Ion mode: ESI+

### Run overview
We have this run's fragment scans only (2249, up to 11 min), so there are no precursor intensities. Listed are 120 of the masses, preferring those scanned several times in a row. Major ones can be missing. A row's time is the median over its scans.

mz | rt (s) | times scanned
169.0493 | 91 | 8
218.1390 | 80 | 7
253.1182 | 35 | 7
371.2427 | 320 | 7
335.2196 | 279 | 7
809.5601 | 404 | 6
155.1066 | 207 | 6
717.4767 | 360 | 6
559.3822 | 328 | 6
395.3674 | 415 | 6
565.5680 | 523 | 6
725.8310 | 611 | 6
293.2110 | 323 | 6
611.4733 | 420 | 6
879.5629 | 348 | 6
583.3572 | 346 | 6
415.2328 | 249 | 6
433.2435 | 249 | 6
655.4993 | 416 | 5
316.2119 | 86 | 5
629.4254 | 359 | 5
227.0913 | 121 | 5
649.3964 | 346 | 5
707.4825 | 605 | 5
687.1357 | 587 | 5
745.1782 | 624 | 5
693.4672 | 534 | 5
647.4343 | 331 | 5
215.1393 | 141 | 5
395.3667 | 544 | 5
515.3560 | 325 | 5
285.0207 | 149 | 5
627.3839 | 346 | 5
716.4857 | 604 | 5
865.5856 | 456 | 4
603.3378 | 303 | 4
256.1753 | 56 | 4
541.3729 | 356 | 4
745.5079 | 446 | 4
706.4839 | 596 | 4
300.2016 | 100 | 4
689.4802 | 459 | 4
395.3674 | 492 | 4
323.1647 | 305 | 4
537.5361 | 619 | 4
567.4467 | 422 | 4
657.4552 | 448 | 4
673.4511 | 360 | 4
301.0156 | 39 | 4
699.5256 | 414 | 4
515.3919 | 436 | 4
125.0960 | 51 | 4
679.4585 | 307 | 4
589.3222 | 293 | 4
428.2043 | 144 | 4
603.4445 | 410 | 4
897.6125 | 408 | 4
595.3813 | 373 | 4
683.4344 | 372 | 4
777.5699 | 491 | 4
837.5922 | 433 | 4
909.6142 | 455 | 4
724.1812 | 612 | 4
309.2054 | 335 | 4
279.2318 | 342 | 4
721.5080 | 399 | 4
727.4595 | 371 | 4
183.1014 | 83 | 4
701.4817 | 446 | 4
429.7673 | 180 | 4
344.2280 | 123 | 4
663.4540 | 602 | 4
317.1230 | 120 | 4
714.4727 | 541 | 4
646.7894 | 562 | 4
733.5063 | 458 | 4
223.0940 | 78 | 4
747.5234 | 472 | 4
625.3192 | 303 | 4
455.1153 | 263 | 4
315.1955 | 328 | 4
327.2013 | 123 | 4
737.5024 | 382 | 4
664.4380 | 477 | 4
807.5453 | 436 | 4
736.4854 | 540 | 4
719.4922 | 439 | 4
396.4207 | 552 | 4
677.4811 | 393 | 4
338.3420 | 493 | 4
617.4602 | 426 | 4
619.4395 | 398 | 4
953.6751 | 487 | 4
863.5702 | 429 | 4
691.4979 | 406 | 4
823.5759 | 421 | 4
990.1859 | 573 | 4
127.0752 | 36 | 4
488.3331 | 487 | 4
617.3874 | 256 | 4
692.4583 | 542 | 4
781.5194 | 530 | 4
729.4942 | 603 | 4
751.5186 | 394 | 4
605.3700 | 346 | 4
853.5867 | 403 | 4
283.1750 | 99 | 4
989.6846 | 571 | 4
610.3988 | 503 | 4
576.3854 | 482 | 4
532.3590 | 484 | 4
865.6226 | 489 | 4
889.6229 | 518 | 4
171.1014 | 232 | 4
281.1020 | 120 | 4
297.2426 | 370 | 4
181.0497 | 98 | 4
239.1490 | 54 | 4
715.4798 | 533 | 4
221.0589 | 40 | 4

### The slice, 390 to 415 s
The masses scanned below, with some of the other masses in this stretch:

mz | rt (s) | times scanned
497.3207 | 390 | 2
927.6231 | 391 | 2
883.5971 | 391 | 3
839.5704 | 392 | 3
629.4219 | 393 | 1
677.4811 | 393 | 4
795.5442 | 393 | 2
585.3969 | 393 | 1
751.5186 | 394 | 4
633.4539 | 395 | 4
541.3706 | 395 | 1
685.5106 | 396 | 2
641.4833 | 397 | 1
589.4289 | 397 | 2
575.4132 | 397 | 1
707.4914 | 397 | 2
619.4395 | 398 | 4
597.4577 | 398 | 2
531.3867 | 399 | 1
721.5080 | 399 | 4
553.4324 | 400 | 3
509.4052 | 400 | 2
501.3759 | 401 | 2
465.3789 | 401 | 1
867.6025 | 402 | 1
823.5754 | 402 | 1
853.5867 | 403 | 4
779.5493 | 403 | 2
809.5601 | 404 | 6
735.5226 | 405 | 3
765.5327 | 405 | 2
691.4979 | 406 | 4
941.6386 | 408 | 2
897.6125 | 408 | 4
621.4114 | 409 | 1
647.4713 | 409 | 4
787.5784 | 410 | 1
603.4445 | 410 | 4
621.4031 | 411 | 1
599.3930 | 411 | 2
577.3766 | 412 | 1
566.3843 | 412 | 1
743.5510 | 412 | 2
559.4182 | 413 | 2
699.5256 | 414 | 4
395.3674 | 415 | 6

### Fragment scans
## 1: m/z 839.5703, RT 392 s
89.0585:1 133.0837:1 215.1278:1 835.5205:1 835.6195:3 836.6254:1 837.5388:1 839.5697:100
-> Tentative composition C41H84NaO15+. This ion alone may not settle the call.

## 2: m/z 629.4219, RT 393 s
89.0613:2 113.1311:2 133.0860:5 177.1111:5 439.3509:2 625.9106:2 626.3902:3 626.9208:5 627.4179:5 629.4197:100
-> Not annotated.

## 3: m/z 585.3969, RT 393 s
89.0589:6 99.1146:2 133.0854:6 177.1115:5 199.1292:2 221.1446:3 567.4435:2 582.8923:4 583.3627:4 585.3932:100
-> Tentative composition C30H58NaO9+. This spectrum alone may not be enough to confirm it.

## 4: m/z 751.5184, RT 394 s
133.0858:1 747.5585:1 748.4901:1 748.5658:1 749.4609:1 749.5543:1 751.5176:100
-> Tentative composition C37H76NaO13+. This ion alone may not settle the call.

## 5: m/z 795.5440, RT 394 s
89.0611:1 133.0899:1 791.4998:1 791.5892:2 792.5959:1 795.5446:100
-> Tentative composition C39H80NaO14+. This ion alone may not settle the call.

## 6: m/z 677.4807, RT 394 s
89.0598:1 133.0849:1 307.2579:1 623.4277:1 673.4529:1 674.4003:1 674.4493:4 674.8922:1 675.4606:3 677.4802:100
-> Ion formula C34H70NaO11+; adduct and structure open. This ion alone may not settle the call.

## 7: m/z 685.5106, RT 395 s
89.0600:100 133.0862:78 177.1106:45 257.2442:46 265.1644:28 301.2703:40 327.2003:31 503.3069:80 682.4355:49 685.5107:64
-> Ion C35H73O12+, likely [M+H]+ of C35H72O12; structure open. (p = 0.78). Class: Organooxygen compounds. This scan alone may not settle the call.
Peaks: 685.5107 C35H73O12+ precursor | 503.3069 C22H47O12+ (C13H26 lost) | 327.2003 C14H31O8+ | 265.1644 C12H25O6+ | 89.0600 C4H9O2+
Ranked candidates for C35H72O12 [M+H]+: CCCCCCCCCCOCC(C)OCC(C)OCC(C)OCCOCCOCCOCCOCCOCCOCCOCCO (in silico) 0.15 | other 0.85

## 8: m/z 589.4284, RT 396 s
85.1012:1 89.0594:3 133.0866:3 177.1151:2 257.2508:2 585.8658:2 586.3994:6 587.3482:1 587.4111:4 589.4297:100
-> Ion C30H62NaO9+, likely [M+Na]+ of C30H62O9; structure open.

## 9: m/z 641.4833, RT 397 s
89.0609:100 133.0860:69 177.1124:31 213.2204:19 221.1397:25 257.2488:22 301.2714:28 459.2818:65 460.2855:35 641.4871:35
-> Ion formula C33H69O11+; adduct and structure open. This scan alone may not settle the call.

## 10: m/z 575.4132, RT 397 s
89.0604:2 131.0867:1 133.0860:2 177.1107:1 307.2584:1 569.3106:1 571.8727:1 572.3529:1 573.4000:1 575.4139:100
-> Tentative composition C29H60NaO9+. This scan alone may not settle the call.

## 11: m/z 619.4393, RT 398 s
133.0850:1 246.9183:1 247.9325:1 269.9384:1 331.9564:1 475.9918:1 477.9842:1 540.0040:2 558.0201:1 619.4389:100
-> Ion formula C31H64NaO10+; adduct and structure open. This ion alone may not settle the call.

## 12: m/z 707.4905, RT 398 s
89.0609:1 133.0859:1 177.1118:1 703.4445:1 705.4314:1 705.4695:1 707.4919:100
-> Appears at about the same time as scan 7, and the two masses fit one molecule, C35H72O12, as [M+H]+ there and [M+Na]+ here. That would make the ion C35H72NaO12+.

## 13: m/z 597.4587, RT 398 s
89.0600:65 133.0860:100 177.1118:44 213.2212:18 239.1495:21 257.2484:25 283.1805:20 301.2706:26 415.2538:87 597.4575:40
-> Ion C31H65O10+, likely [M+H]+ of C31H64O10; structure open. This scan alone may not settle the call. (p = 0.91).
Peaks: 597.4575 C31H65O10+ precursor | 415.2538 C18H39O10+ (C13H26 lost) | 239.1495 C10H23O6+ | 213.2212 C14H29O+ | 89.0600 C4H9O2+
Ranked candidates for C31H64O10 [M+H]+: CCCCCCCCCCCCCOCCOCCOCCOCCOCCOCCOCCOCCOCCO 0.18 | other 0.82

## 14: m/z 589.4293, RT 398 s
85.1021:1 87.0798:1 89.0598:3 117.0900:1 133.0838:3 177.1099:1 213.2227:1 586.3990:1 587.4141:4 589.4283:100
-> Tentative composition C30H62NaO9+. This scan alone may not settle the call.

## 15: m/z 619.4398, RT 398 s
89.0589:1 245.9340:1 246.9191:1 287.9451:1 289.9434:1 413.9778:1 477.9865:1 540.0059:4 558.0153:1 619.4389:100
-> Comes out with scan 13, and the two masses fit one molecule, C31H64O10, as [M+H]+ there and [M+Na]+ here. So this ion is probably C31H64NaO10+.

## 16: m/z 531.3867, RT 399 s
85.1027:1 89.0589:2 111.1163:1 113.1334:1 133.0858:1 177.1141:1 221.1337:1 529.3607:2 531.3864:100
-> Tentative composition C27H56NaO8+. This scan alone may not settle the call.

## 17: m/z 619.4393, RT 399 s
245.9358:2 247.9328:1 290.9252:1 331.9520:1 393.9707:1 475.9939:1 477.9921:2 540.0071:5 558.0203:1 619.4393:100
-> Appears at about the same time as scan 13, and the two masses fit one molecule, C31H64O10, as [M+H]+ there and [M+Na]+ here. The ion is then C31H64NaO10+.

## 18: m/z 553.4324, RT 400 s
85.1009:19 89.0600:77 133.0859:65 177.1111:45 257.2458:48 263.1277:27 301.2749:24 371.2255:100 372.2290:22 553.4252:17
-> Ion C29H61O9+, likely [M+H]+ of C29H60O9; structure open.

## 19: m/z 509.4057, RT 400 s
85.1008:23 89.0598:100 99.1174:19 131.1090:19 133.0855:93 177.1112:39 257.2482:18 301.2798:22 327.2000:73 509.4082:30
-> Ion C27H57O8+, likely [M+H]+ of C27H56O8; structure open. (p = 0.82).
Peaks: 509.4082 C27H57O8+ precursor | 327.2000 C14H31O8+ (C13H26 lost) | 257.2482 C16H33O2+ | 99.1174 C7H15+ | 85.1008 C6H13+
Ranked candidates for C27H56O8 [M+H]+: CCCCCCCCCCCCCOCCOCCOCCOCCOCCOCCOCCO 0.26 | CC(C)CCCCCCCCCCOCCOCCOCCOCCOCCOCCOCCO 0.11 | other 0.63

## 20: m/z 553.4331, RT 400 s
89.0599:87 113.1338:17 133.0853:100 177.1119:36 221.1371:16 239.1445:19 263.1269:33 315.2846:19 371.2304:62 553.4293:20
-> Tentative composition C29H61O9+. This scan alone may not settle the call.

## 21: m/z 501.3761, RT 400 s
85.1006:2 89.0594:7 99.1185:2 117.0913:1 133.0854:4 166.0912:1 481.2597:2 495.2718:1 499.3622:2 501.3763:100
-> Tentative composition C26H54NaO7+. This scan alone may not settle the call. (p = 0.73).
Peaks: 501.3763 C26H54NaO7+ precursor | 117.0913 C6H13O2+ | 85.1006 C6H13+
Ranked candidates for C26H54O7 [M+Na]+: 3,6,9,12,15,18-Hexaoxadotriacontan-1-ol, CCCCCCCCCCCCCCOCCOCCOCCOCCOCCOCCO 0.19 | other 0.81

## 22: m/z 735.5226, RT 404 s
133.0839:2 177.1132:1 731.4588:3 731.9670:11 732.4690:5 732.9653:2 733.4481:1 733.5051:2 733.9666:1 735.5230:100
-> Tentative composition C37H76NaO12+. This ion alone may not settle the call.

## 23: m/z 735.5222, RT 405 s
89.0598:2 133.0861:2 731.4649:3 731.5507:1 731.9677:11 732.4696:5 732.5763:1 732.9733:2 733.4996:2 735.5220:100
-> Tentative composition C37H76NaO12+. This ion alone may not settle the call.

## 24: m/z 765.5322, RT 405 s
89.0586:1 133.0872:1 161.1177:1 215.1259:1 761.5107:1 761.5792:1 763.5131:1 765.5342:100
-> Tentative composition C38H78NaO13+. This ion alone may not settle the call.

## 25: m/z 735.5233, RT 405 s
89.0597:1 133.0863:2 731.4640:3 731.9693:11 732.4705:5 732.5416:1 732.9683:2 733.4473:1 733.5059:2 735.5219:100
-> Tentative composition C37H76NaO12+. This ion alone may not settle the call.

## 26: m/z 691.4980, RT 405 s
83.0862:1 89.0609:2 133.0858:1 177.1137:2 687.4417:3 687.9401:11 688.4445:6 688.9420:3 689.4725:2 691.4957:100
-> Not annotated.

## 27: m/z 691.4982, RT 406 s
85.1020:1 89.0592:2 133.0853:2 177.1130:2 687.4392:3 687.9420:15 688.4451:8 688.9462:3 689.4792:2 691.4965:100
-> Fragments with one fitting formula: 89.0592 C4H9O2+.

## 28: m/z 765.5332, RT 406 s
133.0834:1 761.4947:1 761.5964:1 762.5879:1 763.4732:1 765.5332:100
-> Tentative composition C38H78NaO13+. This ion alone may not settle the call.

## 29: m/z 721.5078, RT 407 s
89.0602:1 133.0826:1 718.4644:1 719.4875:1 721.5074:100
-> Tentative composition C36H74NaO12+. This ion alone may not settle the call.

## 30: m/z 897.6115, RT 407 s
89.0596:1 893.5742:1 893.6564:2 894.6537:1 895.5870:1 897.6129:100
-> Tentative composition C44H90NaO16+. This ion alone may not settle the call.

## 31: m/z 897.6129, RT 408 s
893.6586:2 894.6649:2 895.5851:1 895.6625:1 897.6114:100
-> Tentative composition C44H90NaO16+. This ion alone may not settle the call.

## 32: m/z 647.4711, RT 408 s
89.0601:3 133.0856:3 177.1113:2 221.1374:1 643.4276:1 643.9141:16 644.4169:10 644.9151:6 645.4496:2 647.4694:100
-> Fragments with one fitting formula: 89.0601 C4H9O2+. Often a marker: 89.0601 (polyethylene glycol unit); isomers are possible.

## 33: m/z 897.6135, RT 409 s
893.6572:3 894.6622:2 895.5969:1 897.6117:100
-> Tentative composition C44H90NaO16+. This ion alone may not settle the call.

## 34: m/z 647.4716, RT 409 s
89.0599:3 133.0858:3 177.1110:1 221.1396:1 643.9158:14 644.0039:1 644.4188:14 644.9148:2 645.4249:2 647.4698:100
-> Fragments with one fitting formula: 89.0599 C4H9O2+. Often a marker: 89.0599 (polyethylene glycol unit); isomers are possible.

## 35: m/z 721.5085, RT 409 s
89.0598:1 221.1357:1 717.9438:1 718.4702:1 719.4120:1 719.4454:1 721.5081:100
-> Tentative composition C36H74NaO12+. This ion alone may not settle the call.

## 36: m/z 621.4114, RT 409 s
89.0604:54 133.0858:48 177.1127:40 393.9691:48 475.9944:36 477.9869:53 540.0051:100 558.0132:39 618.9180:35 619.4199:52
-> Not annotated.

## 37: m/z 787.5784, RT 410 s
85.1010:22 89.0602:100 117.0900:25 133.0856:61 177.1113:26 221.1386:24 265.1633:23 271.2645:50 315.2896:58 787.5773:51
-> Ion C40H83O14+, likely [M+H]+ of C40H82O14; structure open. This scan alone may not settle the call. (p = 0.75).
Peaks: 787.5773 C40H83O14+ precursor | 315.2896 C19H39O3+ | 265.1633 C12H25O6+ | 221.1386 C10H21O5+ | 117.0900 C6H13O2+ | 89.0602 C4H9O2+ | 85.1010 C6H13+
Ranked candidates for C40H82O14 [M+H]+: CCCCCCCCCCCCCCOCCOCCOCCOCCOCCOCCOCCOCCOCCOCCOCCOCCOCCO 0.25 | other 0.75

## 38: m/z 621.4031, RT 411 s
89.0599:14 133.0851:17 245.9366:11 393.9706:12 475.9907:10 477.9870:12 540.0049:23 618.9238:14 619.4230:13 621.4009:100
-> Fragments with one fitting formula: 89.0599 C4H9O2+. Often a marker: 89.0599 (polyethylene glycol unit); isomers are possible.

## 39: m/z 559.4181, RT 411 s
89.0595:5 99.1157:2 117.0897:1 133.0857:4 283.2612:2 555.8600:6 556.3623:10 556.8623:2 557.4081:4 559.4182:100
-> Fragments with one fitting formula: 89.0595 C4H9O2+. Often a marker: 89.0595 (polyethylene glycol unit); isomers are possible.

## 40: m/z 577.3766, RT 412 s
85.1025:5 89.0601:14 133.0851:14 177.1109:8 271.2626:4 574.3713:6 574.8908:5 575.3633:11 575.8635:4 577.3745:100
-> Unknown.

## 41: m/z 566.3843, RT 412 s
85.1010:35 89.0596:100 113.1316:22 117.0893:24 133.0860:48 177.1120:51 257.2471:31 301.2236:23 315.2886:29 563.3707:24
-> Fragments with one fitting formula: 89.0596 C4H9O2+, 85.1010 C6H13+. Often a marker: 89.0596 (polyethylene glycol unit); isomers are possible.

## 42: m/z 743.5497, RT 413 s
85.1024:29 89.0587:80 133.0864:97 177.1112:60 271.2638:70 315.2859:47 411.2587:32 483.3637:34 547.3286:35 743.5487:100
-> Tentative composition C38H79O13+. This scan alone may not settle the call. (p = 0.70).
Peaks: 743.5487 C38H79O13+ precursor | 411.2587 C19H39O9+ | 271.2638 C17H35O2+ | 89.0587 C4H9O2+
Ranked candidates for C38H78O13 [M+H]+: CCCCCCCCCCCCCCOCCOCCOCCOCCOCCOCCOCCOCCOCCOCCOCCOCCO 0.13 | other 0.87

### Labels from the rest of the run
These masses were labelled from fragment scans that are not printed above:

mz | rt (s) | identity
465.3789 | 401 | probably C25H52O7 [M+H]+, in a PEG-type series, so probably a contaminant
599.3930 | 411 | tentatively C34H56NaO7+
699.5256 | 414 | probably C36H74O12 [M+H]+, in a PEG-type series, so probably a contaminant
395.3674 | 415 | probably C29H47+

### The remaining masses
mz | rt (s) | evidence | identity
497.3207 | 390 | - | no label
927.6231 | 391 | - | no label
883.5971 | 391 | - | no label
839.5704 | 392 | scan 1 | tentatively C41H84NaO15+
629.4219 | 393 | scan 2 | no label
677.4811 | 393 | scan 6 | probably C34H70NaO11+, in a PEG-type series, so probably a contaminant
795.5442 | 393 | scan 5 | tentatively C39H80NaO14+
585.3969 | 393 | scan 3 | tentatively C30H58NaO9+
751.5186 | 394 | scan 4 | tentatively C37H76NaO13+
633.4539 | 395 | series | probably a PEG-type polymer or detergent, one of a series with steps of C2H4O
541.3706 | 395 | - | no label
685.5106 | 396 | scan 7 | probably C35H72O12 [M+H]+, in a PEG-type series, so probably a contaminant
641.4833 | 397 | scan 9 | probably C33H69O11+, in a PEG-type series, so probably a contaminant
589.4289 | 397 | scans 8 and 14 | probably C30H62O9 [M+Na]+, in a PEG-type series, so probably a contaminant
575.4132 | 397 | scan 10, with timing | probably [M+Na]+ of the molecule that gives 553.4324 (C29H60O9), in a PEG-type series, so probably a contaminant
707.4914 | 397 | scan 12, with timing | probably [M+Na]+ of the molecule that gives 685.5106 (C35H72O12), in a PEG-type series, so probably a contaminant
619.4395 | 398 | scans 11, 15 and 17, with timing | probably [M+Na]+ of the molecule that gives 597.4577 (C31H64O10), in a PEG-type series, so probably a contaminant
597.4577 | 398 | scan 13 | probably C31H64O10 [M+H]+, in a PEG-type series, so probably a contaminant
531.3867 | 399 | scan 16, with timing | probably [M+Na]+ of the molecule that gives 509.4052 (C27H56O8), in a PEG-type series, so probably a contaminant
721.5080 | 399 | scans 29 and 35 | tentatively C36H74NaO12+, in a PEG-type series, so probably a contaminant
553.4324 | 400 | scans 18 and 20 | probably C29H60O9 [M+H]+, in a PEG-type series, so probably a contaminant
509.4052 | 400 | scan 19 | probably C27H56O8 [M+H]+, in a PEG-type series, so probably a contaminant
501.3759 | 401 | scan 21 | tentatively C26H54NaO7+
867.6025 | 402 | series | probably a PEG-type polymer or detergent, one of a series with steps of C2H4O
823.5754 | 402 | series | probably a PEG-type polymer or detergent, one of a series with steps of C2H4O
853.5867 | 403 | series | probably a PEG-type polymer or detergent, one of a series with steps of C2H4O
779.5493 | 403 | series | probably a PEG-type polymer or detergent, one of a series with steps of C2H4O
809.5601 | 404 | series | probably a PEG-type polymer or detergent, one of a series with steps of C2H4O
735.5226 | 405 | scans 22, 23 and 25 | tentatively C37H76NaO12+, in a PEG-type series, so probably a contaminant
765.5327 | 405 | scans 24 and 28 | tentatively C38H78NaO13+, in a PEG-type series, so probably a contaminant
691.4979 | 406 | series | probably a PEG-type polymer or detergent, one of a series with steps of C2H4O
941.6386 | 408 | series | probably a PEG-type polymer or detergent, one of a series with steps of C2H4O
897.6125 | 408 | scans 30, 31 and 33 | tentatively C44H90NaO16+, in a PEG-type series, so probably a contaminant
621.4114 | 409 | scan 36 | no label
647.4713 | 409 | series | probably a PEG-type polymer or detergent, one of a series with steps of C2H4O
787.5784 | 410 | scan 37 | probably C40H82O14 [M+H]+, in a PEG-type series, so probably a contaminant
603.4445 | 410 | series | probably a PEG-type polymer or detergent, one of a series with steps of C2H4O
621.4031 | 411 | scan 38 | no label
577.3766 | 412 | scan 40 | no label
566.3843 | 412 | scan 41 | no label
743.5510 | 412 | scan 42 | tentatively C38H79O13+, in a PEG-type series, so probably a contaminant
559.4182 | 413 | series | probably a PEG-type polymer or detergent, one of a series with steps of C2H4O

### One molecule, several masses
- At 396 s, 2 masses probably come from one molecule, C35H72O12, in a PEG-type series, so probably a contaminant: 685.5106 [M+H]+ and 707.4914 [M+Na]+.
- At 398 s, 2 masses probably come from one molecule, C31H64O10, in a PEG-type series, so probably a contaminant: 597.4577 [M+H]+ and 619.4395 [M+Na]+.
- At 400 s, 2 masses probably come from one molecule, C29H60O9, in a PEG-type series, so probably a contaminant: 553.4324 [M+H]+ and 575.4132 [M+Na]+.
- At 400 s, 2 masses probably come from one molecule, C27H56O8, in a PEG-type series, so probably a contaminant: 509.4052 [M+H]+ and 531.3867 [M+Na]+.